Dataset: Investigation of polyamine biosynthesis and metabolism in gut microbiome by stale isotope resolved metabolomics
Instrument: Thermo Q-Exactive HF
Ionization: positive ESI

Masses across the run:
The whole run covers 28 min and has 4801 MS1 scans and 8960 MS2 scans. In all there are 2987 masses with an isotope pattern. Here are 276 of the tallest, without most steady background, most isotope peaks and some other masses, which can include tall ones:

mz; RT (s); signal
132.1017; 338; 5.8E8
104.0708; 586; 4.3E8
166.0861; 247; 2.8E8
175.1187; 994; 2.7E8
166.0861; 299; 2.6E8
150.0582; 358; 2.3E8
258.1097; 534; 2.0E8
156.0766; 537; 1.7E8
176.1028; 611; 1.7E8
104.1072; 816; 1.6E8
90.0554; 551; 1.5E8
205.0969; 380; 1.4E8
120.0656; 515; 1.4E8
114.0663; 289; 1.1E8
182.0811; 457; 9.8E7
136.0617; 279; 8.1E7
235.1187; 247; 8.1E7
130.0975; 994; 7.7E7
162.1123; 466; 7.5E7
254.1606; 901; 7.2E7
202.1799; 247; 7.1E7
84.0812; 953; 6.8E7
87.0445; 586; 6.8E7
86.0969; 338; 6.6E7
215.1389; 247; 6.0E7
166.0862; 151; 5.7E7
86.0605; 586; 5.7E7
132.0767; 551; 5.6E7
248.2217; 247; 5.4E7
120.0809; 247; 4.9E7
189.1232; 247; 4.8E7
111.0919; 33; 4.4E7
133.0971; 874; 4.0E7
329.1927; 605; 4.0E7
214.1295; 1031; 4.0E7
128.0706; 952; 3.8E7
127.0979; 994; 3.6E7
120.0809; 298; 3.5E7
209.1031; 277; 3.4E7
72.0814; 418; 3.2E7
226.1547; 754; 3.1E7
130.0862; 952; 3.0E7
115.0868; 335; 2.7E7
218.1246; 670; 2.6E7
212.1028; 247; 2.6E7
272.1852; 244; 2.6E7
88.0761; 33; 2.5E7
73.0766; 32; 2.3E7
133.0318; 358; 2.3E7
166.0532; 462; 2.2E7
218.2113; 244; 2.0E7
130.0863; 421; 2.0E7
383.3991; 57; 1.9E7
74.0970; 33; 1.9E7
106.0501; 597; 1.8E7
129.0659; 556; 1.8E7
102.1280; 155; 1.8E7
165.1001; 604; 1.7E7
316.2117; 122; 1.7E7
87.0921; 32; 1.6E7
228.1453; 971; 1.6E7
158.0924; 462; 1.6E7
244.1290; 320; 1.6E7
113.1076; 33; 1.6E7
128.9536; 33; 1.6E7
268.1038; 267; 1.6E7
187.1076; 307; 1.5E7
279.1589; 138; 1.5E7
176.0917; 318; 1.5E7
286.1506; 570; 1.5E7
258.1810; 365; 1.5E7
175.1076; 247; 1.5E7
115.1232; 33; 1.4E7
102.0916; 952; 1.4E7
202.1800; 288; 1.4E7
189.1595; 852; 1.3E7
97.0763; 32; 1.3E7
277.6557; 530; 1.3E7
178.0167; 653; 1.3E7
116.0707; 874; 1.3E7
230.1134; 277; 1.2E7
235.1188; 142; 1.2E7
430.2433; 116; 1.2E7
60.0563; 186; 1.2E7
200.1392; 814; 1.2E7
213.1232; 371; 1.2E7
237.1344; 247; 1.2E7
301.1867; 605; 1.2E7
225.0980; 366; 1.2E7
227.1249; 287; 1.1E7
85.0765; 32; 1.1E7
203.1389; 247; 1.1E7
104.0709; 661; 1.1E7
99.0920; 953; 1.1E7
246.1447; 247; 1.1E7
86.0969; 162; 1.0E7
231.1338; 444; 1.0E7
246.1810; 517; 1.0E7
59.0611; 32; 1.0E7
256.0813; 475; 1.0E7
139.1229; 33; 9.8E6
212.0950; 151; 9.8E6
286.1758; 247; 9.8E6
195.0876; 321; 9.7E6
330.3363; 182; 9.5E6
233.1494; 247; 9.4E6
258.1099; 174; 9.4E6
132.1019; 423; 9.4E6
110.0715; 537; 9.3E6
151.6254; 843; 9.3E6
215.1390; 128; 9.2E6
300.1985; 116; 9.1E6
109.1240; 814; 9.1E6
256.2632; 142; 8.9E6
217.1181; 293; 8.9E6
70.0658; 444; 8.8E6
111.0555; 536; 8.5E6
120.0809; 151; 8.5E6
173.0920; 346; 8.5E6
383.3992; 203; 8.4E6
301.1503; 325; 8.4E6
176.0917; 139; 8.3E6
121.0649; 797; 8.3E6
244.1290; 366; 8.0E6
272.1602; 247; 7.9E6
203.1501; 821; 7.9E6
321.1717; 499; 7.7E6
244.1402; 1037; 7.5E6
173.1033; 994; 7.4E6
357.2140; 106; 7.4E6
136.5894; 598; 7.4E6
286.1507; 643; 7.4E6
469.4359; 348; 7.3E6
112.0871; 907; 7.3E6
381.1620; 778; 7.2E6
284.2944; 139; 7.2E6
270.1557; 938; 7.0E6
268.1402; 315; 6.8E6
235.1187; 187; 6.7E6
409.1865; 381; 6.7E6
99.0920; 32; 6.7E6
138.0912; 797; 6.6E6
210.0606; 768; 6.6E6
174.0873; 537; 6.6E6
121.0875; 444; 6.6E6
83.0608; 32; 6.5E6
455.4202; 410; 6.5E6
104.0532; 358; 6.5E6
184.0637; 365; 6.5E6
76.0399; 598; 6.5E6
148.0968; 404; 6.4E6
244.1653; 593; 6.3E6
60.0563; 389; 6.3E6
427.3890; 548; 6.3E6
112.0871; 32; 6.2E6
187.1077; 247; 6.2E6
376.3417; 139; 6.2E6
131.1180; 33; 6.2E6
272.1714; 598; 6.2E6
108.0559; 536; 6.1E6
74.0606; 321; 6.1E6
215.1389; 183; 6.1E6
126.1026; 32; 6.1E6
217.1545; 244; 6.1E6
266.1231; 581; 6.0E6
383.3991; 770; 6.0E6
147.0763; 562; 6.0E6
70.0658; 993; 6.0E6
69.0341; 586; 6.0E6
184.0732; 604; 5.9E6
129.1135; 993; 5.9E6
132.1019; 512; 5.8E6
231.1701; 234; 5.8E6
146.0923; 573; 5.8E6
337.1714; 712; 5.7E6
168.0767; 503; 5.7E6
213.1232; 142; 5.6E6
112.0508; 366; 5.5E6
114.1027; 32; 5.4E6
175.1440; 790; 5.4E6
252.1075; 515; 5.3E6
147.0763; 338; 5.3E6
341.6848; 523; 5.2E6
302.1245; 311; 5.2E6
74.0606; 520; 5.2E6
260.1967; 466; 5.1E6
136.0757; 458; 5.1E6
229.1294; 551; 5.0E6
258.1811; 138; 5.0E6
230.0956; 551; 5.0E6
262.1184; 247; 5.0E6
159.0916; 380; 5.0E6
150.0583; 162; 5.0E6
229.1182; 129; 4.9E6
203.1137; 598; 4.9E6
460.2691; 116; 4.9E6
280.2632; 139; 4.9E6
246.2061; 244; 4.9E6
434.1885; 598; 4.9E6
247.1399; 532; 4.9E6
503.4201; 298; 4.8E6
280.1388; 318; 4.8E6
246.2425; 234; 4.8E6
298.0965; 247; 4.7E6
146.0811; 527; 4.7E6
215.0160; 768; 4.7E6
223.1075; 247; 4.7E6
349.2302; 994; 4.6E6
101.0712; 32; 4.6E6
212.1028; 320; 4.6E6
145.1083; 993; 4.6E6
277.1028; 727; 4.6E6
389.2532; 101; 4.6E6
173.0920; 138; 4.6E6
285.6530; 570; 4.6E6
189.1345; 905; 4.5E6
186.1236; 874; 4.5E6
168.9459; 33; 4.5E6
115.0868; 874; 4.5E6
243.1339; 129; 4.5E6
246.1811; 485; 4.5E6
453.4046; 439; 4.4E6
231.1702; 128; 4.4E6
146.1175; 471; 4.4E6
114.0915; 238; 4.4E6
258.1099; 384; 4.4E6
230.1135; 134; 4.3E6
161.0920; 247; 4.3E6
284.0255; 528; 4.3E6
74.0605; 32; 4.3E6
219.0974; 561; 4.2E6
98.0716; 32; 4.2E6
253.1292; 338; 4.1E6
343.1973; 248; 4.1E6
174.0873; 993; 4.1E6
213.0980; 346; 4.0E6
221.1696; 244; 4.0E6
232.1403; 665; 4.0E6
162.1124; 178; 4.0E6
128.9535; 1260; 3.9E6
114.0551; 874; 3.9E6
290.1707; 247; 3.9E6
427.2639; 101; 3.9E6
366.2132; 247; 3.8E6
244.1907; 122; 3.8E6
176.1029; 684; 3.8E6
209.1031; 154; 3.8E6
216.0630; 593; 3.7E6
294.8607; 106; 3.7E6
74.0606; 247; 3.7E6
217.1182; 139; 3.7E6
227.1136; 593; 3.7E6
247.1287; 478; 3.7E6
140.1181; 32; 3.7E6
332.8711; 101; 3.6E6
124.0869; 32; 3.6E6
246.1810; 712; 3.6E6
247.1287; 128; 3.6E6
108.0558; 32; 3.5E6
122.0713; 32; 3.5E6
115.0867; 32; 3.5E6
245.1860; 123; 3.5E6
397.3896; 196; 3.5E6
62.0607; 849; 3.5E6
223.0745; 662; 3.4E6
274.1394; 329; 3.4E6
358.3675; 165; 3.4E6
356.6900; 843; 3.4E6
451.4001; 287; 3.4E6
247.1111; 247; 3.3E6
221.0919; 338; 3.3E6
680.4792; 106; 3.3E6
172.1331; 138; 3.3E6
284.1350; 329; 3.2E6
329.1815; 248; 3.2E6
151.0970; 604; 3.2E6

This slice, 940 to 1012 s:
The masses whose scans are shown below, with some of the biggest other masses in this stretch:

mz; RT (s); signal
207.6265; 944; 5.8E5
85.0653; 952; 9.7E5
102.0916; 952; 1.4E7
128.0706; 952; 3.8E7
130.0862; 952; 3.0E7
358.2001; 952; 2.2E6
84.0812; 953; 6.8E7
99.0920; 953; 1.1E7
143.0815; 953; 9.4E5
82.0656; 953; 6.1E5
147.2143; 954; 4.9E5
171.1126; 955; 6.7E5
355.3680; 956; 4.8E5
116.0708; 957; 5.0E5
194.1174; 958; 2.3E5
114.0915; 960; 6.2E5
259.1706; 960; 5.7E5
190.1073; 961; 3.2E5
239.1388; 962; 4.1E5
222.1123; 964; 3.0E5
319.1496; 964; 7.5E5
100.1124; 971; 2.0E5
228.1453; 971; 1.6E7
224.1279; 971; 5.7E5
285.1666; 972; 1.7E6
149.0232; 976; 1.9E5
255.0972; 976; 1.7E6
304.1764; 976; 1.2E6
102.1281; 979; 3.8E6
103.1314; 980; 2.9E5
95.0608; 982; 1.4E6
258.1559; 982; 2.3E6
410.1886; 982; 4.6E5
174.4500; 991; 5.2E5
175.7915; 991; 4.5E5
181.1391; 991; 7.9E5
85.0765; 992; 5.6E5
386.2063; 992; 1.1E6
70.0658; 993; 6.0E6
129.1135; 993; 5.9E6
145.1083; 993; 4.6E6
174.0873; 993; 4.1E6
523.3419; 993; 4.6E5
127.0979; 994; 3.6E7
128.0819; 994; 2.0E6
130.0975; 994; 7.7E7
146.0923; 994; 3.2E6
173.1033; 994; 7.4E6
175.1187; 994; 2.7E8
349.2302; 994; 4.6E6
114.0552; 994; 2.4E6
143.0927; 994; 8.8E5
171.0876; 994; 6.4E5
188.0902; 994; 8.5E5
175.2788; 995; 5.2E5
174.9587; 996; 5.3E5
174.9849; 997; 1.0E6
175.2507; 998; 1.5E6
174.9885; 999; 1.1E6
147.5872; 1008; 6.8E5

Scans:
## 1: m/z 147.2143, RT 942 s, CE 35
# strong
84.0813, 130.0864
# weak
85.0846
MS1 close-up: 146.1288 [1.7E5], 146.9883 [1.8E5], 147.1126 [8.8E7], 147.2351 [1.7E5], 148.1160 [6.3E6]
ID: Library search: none. No formula scored well. The spectrum may be mixed.

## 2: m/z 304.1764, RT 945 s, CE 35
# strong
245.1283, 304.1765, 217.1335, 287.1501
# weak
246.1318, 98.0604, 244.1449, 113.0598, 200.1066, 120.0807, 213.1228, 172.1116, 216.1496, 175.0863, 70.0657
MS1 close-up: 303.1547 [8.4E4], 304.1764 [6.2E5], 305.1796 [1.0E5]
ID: [M+H]+ of C15H21N5O2; probably N=C(N)NCCCC1NC(=O)C(Cc2ccccc2)NC1=O or a near isomer. Confidence 0.75. Class: Carboxylic acids and derivatives.
Peaks:
  m/z 304.1765 C15H22N5O2+ (precursor)
  m/z 287.1501 C15H19N4O2+ loss of NH3
  m/z 245.1283 C14H17N2O2+ loss of CH5N3
  m/z 244.1449 C14H18N3O+ loss of CH4N2O
  m/z 217.1335 C13H17N2O+ loss of C2H5N3O
  m/z 200.1066 C13H14NO+ loss of C2H8N4O
  m/z 113.0598 C6H9O2+ loss of C9H13N5
  m/z 98.0604 C5H8NO+

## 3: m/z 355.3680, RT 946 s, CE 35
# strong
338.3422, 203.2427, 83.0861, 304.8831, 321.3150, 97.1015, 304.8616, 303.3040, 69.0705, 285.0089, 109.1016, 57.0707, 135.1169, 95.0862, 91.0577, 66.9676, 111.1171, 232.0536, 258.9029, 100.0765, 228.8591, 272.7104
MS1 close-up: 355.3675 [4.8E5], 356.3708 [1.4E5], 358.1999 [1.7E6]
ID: Best ion formula, uncertain: C22H47N2O+. Much of the strong signal is not assigned to this ion.

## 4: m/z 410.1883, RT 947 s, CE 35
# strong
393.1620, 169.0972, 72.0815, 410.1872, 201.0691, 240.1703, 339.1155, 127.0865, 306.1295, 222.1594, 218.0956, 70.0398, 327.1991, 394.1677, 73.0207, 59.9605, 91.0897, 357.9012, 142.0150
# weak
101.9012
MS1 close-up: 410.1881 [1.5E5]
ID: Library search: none. No formula scored well. Neutral losses: NH3 to 393.1620. Small ions: 169.0972 C8H13N2O2+, 127.0865 C6H11N2O+, 72.0815 C4H10N+, 70.0398 C2H4N3+.

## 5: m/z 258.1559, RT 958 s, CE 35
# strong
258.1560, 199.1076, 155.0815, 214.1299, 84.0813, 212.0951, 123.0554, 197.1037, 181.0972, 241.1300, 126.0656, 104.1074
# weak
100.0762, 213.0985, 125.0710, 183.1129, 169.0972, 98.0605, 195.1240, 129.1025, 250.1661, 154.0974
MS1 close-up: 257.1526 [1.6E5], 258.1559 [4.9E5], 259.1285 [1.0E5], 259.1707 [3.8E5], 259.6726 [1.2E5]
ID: C10H20N5O3+; most likely C10H19N5O3 as [M+H]+. No structure assigned. Confidence 0.79.
Peaks:
  m/z 258.1560 C10H20N5O3+ (precursor)
  m/z 241.1300 C10H17N4O3+ loss of NH3
  m/z 214.1299 C8H16N5O2+ loss of C2H4O
  m/z 199.1076 C9H15N2O3+ loss of CH5N3
  m/z 197.1037 C8H13N4O2+ loss of C2H7NO
  m/z 195.1240 C9H15N4O+ loss of CH5NO2
  m/z 183.1129 C9H15N2O2+ loss of CH5N3O
  m/z 181.0972 C9H13N2O2+ loss of CH7N3O
  m/z 169.0972 C8H13N2O2+ loss of C2H7N3O
  m/z 155.0815 C7H11N2O2+ loss of C3H9N3O
  m/z 154.0974 C7H12N3O+ loss of C3H8N2O2
  m/z 129.1025 C6H13N2O+ loss of C4H7N3O2
  m/z 126.0656 C5H8N3O+ loss of C5H12N2O2
  m/z 125.0710 C6H9N2O+ loss of C4H11N3O2
  m/z 123.0554 C6H7N2O+ loss of C4H13N3O2
  m/z 104.1074 C5H14NO+ loss of C5H6N4O2
  m/z 100.0762 C5H10NO+ loss of C5H10N4O2
  m/z 98.0605 C5H8NO+ loss of C5H12N4O2
  m/z 84.0813 C5H10N+ loss of C5H10N4O3

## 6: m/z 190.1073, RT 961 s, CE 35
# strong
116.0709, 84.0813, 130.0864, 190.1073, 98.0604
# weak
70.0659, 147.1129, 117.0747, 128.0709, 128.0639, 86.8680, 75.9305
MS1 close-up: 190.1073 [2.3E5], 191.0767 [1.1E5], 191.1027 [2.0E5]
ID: The ion is C8H16NO4+. Confidence 1.00.
Peaks:
  m/z 190.1073 C8H16NO4+ (precursor)
  m/z 130.0864 C6H12NO2+ loss of C2H4O2
  m/z 116.0709 C5H10NO2+ loss of C3H6O2
  m/z 98.0604 C5H8NO+ loss of C3H8O3
  m/z 84.0813 C5H10N+ loss of C3H6O4
  m/z 70.0659 C4H8N+ loss of C4H8O4

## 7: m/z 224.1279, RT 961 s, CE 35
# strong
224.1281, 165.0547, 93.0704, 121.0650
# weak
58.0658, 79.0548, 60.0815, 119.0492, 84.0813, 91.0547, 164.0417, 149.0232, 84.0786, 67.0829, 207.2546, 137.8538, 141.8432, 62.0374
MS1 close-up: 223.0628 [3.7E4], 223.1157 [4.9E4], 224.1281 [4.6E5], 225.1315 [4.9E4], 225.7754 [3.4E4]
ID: The ion is C12H18NO3+. Confidence 1.00.
Peaks:
  m/z 224.1281 C12H18NO3+ (precursor)
  m/z 165.0547 C9H9O3+ loss of C3H9N
  m/z 121.0650 C8H9O+ loss of C4H9NO2
  m/z 119.0492 C8H7O+ loss of C4H11NO2
  m/z 93.0704 C7H9+ loss of C5H9NO3
  m/z 91.0547 C7H7+ loss of C5H11NO3
  m/z 84.0813 C5H10N+ loss of C7H8O3
  m/z 79.0548 C6H7+ loss of C6H11NO3
  m/z 60.0815 C3H10N+ loss of C9H8O3
  m/z 58.0658 C3H8N+ loss of C9H10O3
Chance of each structure for C12H18NO3 [M]+:
  tyrosine betaine, C[N+](C)(C)C(Cc1ccc(O)cc1)C(=O)O (0.10)
  C[N+](C)(C)CC(OC(=O)O)c1ccccc1 (in silico) (0.05)
  other (0.85)

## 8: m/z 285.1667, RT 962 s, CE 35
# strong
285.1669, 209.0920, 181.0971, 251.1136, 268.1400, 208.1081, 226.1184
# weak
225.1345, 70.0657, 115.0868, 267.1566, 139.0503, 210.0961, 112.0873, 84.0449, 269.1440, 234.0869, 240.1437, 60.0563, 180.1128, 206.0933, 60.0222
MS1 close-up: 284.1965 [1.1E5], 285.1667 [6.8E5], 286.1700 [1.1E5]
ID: C11H21N6O3+; most likely C11H20N6O3 as [M+H]+. No structure assigned. Confidence 0.78.
Peaks:
  m/z 285.1669 C11H21N6O3+ (precursor)
  m/z 267.1566 C11H19N6O2+ loss of H2O
  m/z 226.1184 C10H16N3O3+ loss of CH5N3
  m/z 225.1345 C10H17N4O2+ loss of CH4N2O
  m/z 208.1081 C10H14N3O2+ loss of CH7N3O
  m/z 181.0971 C9H13N2O2+ loss of C2H8N4O
  m/z 139.0503 C6H7N2O2+ loss of C5H14N4O
  m/z 115.0868 C5H11N2O+ loss of C6H10N4O2
  m/z 70.0657 C4H8N+

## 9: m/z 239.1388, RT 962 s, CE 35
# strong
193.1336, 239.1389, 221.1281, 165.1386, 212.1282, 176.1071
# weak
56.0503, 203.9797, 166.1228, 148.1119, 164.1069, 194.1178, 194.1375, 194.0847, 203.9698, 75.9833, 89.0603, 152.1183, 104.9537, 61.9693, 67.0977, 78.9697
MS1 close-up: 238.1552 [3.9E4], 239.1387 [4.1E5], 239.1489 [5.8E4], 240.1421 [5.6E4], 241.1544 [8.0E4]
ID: The ion is C12H19N2O3+. Confidence 0.98.
Peaks:
  m/z 239.1389 C12H19N2O3+ (precursor)
  m/z 221.1281 C12H17N2O2+ loss of H2O
  m/z 212.1282 C11H18NO3+ loss of HCN
  m/z 194.1178 C11H16NO2+ loss of CH3NO
  m/z 193.1336 C11H17N2O+ loss of CH2O2
  m/z 176.1071 C11H14NO+ loss of CH5NO2
  m/z 166.1228 C10H16NO+ loss of C2H3NO2
  m/z 165.1386 C10H17N2+ loss of C2H2O3
  m/z 164.1069 C10H14NO+ loss of C2H5NO2
  m/z 148.1119 C10H14N+ loss of C2H5NO3
  m/z 56.0503 C3H6N+ loss of C9H13NO3
Chance of each structure for C12H18N2O3 [M+H]+:
  O=C(O)C1C2CNCC(C2)C2CCCC(=O)N21 (0.04)
  2-amino-6-(2-formyl-5-methylpyrrol-1-yl)hexanoic acid, Cc1ccc(C=O)n1CCCCC(N)C(=O)O (in silico) (0.04)
  O=C(O)C1CC2(CN1)CC1(CCCC1)NC2=O (0.03)
  other (0.89)

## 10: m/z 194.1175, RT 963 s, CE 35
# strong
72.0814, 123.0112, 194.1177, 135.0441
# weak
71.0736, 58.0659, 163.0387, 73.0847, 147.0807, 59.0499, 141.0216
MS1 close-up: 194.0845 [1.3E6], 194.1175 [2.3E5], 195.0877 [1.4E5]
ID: The ion is C11H16NO2+. Confidence 1.00.
Peaks:
  m/z 194.1177 C11H16NO2+ (precursor)
  m/z 135.0441 C8H7O2+ loss of C3H9N
  m/z 72.0814 C4H10N+ loss of C7H6O2

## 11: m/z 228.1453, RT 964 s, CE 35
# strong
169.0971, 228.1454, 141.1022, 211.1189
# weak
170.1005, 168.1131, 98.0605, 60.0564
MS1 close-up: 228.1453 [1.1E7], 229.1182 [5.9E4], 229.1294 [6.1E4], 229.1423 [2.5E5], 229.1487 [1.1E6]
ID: C9H18N5O2+; most likely C9H17N5O2 as [M+H]+. No structure assigned. Confidence 0.99.
Peaks:
  m/z 228.1454 C9H18N5O2+ (precursor)
  m/z 211.1189 C9H15N4O2+ loss of NH3
  m/z 169.0971 C8H13N2O2+ loss of CH5N3
  m/z 141.1022 C7H13N2O+ loss of C2H5N3O
Chance of each structure for C9H17N5O2 [M+H]+:
  CC1NC(=O)C(CCCNC(=N)N)NC1=O (in silico) (0.15)
  CCN1C(=O)NC(=O)C1CCCN=C(N)N (0.03)
  other (0.82)

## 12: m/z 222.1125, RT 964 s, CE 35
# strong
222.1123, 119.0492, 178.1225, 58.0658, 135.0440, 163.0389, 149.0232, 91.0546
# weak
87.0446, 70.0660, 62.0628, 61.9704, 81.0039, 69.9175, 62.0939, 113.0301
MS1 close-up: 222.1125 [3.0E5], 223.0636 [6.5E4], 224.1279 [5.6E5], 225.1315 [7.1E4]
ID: The ion is C12H16NO3+. Confidence 1.00.
Peaks:
  m/z 222.1123 C12H16NO3+ (precursor)
  m/z 178.1225 C11H16NO+ loss of CO2
  m/z 163.0389 C9H7O3+ loss of C3H9N
  m/z 149.0232 C8H5O3+ loss of C4H11N
  m/z 135.0440 C8H7O2+ loss of C4H9NO
  m/z 119.0492 C8H7O+ loss of C4H9NO2
  m/z 91.0546 C7H7+ loss of C5H9NO3
  m/z 87.0446 C4H7O2+ loss of C8H9NO
  m/z 70.0660 C4H8N+ loss of C8H8O3
  m/z 58.0658 C3H8N+ loss of C9H8O3
Chance of each structure for C12H16NO3 [M]+:
  C[N+](C)(C)CC(=O)c1ccc(C(=O)O)cc1 (in silico) (0.09)
  C[N+](C)(C)C(C(=O)O)C(=O)c1ccccc1 (in silico) (0.07)
  other (0.84)

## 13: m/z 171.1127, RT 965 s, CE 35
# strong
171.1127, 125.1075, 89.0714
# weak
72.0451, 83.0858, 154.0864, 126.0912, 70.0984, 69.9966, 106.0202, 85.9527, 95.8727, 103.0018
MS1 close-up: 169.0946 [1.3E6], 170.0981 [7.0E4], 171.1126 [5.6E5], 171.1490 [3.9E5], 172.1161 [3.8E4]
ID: C8H15N2O2+; most likely C8H14N2O2 as [M+H]+. No structure assigned. Confidence 0.84. Class: Carboxylic acids and derivatives.
Peaks:
  m/z 171.1127 C8H15N2O2+ (precursor)
  m/z 154.0864 C8H12NO2+ loss of NH3
  m/z 125.1075 C7H13N2+ loss of CH2O2
  m/z 89.0714 C3H9N2O+ loss of C5H6O
  m/z 83.0858 C6H11+ loss of C2H4N2O2
  m/z 72.0451 C3H6NO+ loss of C5H9NO

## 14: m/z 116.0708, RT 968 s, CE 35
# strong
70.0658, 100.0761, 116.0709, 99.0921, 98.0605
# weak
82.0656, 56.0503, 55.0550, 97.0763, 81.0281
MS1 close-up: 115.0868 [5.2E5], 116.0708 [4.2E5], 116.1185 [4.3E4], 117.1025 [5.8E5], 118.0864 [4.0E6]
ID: The ion is C5H10NO2+. Possibly formed in the source. Confidence 1.00.
Peaks:
  m/z 116.0709 C5H10NO2+ (precursor)
  m/z 98.0605 C5H8NO+ loss of H2O
  m/z 70.0658 C4H8N+ loss of CH2O2
  m/z 56.0503 C3H6N+ loss of C2H4O2
  m/z 55.0550 C4H7+ loss of CH3NO2

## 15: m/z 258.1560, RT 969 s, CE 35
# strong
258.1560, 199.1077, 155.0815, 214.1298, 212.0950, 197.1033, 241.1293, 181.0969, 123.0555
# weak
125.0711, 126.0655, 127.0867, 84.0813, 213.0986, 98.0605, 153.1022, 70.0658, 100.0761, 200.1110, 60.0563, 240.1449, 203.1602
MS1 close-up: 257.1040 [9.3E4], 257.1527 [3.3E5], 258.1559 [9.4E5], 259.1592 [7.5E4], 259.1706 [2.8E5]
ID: C10H20N5O3+; most likely C10H19N5O3 as [M+H]+. No structure assigned. Confidence 0.95.
Peaks:
  m/z 258.1560 C10H20N5O3+ (precursor)
  m/z 241.1293 C10H17N4O3+ loss of NH3
  m/z 214.1298 C8H16N5O2+ loss of C2H4O
  m/z 199.1077 C9H15N2O3+ loss of CH5N3
  m/z 197.1033 C8H13N4O2+ loss of C2H7NO
  m/z 181.0969 C9H13N2O2+ loss of CH7N3O
  m/z 155.0815 C7H11N2O2+ loss of C3H9N3O
  m/z 153.1022 C8H13N2O+ loss of C2H7N3O2
  m/z 127.0867 C6H11N2O+ loss of C4H9N3O2
  m/z 126.0655 C5H8N3O+ loss of C5H12N2O2
  m/z 125.0711 C6H9N2O+ loss of C4H11N3O2
  m/z 123.0555 C6H7N2O+ loss of C4H13N3O2
  m/z 98.0605 C5H8NO+ loss of C5H12N4O2
  m/z 84.0813 C5H10N+ loss of C5H10N4O3
  m/z 70.0658 C4H8N+ loss of C6H12N4O3
Chance of each structure for C10H19N5O3 [M+H]+:
  CC(O)C1NC(=O)C(CCCNC(=N)N)NC1=O (in silico) (0.13)
  other (0.87)

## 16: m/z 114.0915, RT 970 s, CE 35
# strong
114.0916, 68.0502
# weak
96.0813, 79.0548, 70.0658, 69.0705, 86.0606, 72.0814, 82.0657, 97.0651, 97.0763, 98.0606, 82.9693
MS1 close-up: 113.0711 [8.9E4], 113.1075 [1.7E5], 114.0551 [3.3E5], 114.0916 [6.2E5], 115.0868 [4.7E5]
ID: The ion is C6H12NO+. Confidence 0.99.
Peaks:
  m/z 114.0916 C6H12NO+ (precursor)
  m/z 98.0606 C5H8NO+ loss of CH4
  m/z 97.0651 C6H9O+ loss of NH3
  m/z 96.0813 C6H10N+ loss of H2O
  m/z 86.0606 C4H8NO+ loss of C2H4
  m/z 82.0657 C5H8N+ loss of CH4O
  m/z 79.0548 C6H7+ loss of H2O + NH3
  m/z 72.0814 C4H10N+ loss of C2H2O
  m/z 70.0658 C4H8N+ loss of C2H4O
  m/z 69.0705 C5H9+ loss of CH3NO
  m/z 68.0502 C4H6N+ loss of C2H6O

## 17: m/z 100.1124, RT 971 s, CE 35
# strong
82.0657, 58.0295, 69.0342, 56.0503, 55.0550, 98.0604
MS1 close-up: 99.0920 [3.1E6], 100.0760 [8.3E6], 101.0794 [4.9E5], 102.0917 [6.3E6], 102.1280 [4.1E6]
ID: C6H14N+; most likely C6H13N as [M+H]+. No structure assigned. The spectrum may be mixed.

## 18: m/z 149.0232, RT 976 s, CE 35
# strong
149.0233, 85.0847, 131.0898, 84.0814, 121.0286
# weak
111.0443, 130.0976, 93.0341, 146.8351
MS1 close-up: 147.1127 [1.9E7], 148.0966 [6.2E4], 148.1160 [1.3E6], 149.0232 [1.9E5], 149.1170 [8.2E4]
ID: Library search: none. No formula scored well. Neutral losses: CO to 121.0286. Small ions: 93.0341 C6H5O+.

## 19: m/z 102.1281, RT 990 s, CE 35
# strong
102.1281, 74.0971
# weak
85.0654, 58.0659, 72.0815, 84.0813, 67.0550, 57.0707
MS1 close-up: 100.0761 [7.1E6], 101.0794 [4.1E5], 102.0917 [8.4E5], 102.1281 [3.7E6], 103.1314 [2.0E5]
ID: C6H16N+; most likely C6H15N as [M+H]+. No structure assigned. Confidence 0.86. Class: Organonitrogen compounds.
Peaks:
  m/z 102.1281 C6H16N+ (precursor)
  m/z 74.0971 C4H12N+ loss of C2H4
  m/z 72.0815 C4H10N+ loss of C2H6
  m/z 58.0659 C3H8N+ loss of C3H8
  m/z 57.0707 C4H9+ loss of C2H7N
Chance of each structure for C6H15N [M+H]+:
  Triethylamine, CCN(CC)CC (0.43)
  other (0.57)

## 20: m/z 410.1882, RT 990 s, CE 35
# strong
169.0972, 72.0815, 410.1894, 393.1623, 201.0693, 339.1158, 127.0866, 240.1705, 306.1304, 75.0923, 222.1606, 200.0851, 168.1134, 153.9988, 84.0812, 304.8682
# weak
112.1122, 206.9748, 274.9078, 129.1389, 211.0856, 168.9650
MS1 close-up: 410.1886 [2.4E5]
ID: Best ion formula, uncertain: C15H32N5O4S2+. Confidence 0.57.
Peaks:
  m/z 410.1894 C15H32N5O4S2+ (precursor)
  m/z 393.1623 C15H29N4O4S2+ loss of NH3
  m/z 339.1158 C11H23N4O4S2+ loss of C4H9N
  m/z 306.1304 C12H24N3O2S2+ loss of C3H8N2O2
  m/z 240.1705 C12H22N3O2+ loss of C3H10N2O2S2
  m/z 222.1606 C12H20N3O+
  m/z 201.0693 C8H13N2O2S+
  m/z 200.0851 C8H14N3OS+
  m/z 169.0972 C8H13N2O2+
  m/z 168.9650 C4HN4S2+
  m/z 168.1134 C8H14N3O+
  m/z 153.9988 C3H8NO2S2+
  m/z 129.1389 C7H17N2+
  m/z 127.0866 C6H11N2O+
  m/z 112.1122 C7H14N+
  m/z 84.0812 C5H10N+
  m/z 75.0923 C3H11N2+
  m/z 72.0815 C4H10N+
Chance of each structure for C15H31N5O4S2 [M+H]+:
  CC(=O)NC(CSSCC(N)C(=O)O)C(=O)NCCCNCCCCN (in silico) (0.19)
  other (0.81)

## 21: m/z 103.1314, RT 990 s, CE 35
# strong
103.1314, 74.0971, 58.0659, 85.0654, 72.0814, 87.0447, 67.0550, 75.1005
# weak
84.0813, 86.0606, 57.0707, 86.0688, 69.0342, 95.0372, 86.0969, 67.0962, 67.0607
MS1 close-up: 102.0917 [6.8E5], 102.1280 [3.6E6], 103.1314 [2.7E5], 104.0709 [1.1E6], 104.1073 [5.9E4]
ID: Best ion formula, uncertain: C6H16N+. What was isolated is the M+1 isotope of that ion. Confidence 0.59.

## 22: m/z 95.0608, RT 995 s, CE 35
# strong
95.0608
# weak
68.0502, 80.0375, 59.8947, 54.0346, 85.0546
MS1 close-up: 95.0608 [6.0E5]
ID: Best ion formula, uncertain: C5H7N2+. Confidence 0.73.
Peaks:
  m/z 95.0608 C5H7N2+ (precursor)
  m/z 80.0375 C4H4N2+•
  m/z 68.0502 C4H6N+ loss of HCN
  m/z 54.0346 C3H4N+ loss of C2H3N

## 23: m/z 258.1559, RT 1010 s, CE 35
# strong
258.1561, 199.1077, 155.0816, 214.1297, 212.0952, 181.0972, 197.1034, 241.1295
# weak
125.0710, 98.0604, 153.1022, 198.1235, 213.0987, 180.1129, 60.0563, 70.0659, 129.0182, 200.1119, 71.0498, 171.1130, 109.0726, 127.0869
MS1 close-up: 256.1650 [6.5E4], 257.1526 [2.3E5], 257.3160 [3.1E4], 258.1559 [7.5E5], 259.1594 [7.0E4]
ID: C10H20N5O3+; most likely C10H19N5O3 as [M+H]+. No structure assigned. Confidence 0.97.
Peaks:
  m/z 258.1561 C10H20N5O3+ (precursor)
  m/z 241.1295 C10H17N4O3+ loss of NH3
  m/z 214.1297 C8H16N5O2+ loss of C2H4O
  m/z 199.1077 C9H15N2O3+ loss of CH5N3
  m/z 198.1235 C9H16N3O2+ loss of CH4N2O
  m/z 197.1034 C8H13N4O2+ loss of C2H7NO
  m/z 181.0972 C9H13N2O2+ loss of CH7N3O
  m/z 180.1129 C9H14N3O+ loss of CH6N2O2
  m/z 155.0816 C7H11N2O2+ loss of C3H9N3O
  m/z 153.1022 C8H13N2O+ loss of C2H7N3O2
  m/z 125.0710 C6H9N2O+ loss of C4H11N3O2
  m/z 98.0604 C5H8NO+ loss of C5H12N4O2
Chance of each structure for C10H19N5O3 [M+H]+:
  CC(O)C1NC(=O)C(CCCNC(=N)N)NC1=O (in silico) (0.13)
  other (0.87)

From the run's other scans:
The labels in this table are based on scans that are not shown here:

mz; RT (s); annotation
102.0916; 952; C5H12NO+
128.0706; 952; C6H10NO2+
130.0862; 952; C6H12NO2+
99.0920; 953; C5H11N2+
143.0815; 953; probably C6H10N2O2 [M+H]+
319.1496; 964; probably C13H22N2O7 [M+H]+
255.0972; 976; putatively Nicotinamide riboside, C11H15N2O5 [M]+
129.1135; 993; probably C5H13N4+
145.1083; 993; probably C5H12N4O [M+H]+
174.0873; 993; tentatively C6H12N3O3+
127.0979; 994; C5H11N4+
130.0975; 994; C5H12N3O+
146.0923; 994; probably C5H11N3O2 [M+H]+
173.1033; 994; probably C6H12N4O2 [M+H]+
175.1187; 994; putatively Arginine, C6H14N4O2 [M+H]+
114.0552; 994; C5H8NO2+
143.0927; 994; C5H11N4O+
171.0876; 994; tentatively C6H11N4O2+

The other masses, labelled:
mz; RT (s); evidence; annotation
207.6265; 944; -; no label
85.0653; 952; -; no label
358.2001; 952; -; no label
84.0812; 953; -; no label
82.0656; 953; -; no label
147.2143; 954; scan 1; no label
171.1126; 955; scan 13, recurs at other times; probably C8H14N2O2 [M+H]+ (perhaps background, or a peak's tail)
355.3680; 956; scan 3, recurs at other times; tentatively C22H47N2O+ (the spectrum may be mixed) (perhaps background, or a peak's tail)
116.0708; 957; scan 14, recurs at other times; C5H10NO2+ (perhaps background, or a peak's tail)
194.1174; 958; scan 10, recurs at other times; C11H16NO2+ (perhaps background, or a peak's tail)
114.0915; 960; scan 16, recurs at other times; C6H12NO+ (perhaps background, or a peak's tail)
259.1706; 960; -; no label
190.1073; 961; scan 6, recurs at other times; C8H16NO4+ (perhaps background, or a peak's tail)
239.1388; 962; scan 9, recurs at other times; C12H19N2O3+ (perhaps background, or a peak's tail)
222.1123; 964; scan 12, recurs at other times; C12H16NO3+ (perhaps background, or a peak's tail)
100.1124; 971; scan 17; probably C6H13N [M+H]+ (the spectrum may be mixed)
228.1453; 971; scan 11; probably C9H17N5O2 [M+H]+
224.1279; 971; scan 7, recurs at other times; C12H18NO3+ (perhaps background, or a peak's tail)
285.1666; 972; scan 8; probably C11H20N6O3 [M+H]+
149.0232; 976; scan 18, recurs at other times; no label (perhaps background, or a peak's tail)
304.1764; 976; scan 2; likely N=C(N)NCCCC1NC(=O)C(Cc2ccccc2)NC1=O or an isomer, C15H21N5O2 [M+H]+
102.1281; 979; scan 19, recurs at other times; probably C6H15N [M+H]+ (perhaps background, or a peak's tail)
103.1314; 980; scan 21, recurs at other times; perhaps an isotope peak of C6H16N+ (perhaps background, or a peak's tail)
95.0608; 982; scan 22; tentatively C5H7N2+
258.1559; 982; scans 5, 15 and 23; probably C10H19N5O3 [M+H]+
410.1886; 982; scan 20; tentatively C15H32N5O4S2+
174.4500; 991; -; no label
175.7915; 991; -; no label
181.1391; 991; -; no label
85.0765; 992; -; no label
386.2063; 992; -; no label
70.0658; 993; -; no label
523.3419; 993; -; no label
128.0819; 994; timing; probably [M+H-NH3]+ of the molecule that gives 145.1083 (C5H12N4O)
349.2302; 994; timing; probably [2M+H]+ of the molecule that gives 175.1187 (putatively Arginine)
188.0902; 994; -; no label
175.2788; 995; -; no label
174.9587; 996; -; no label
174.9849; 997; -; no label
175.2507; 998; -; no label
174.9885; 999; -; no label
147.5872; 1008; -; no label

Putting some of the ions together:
- At 993 s, 2 masses probably come from one molecule, C5H12N4O: 145.1083 [M+H]+ and 128.0819 [M+H-NH3]+.
- At 994 s, 2 masses probably come from one molecule, putatively Arginine (C6H14N4O2): 175.1187 [M+H]+ and 349.2302 [2M+H]+.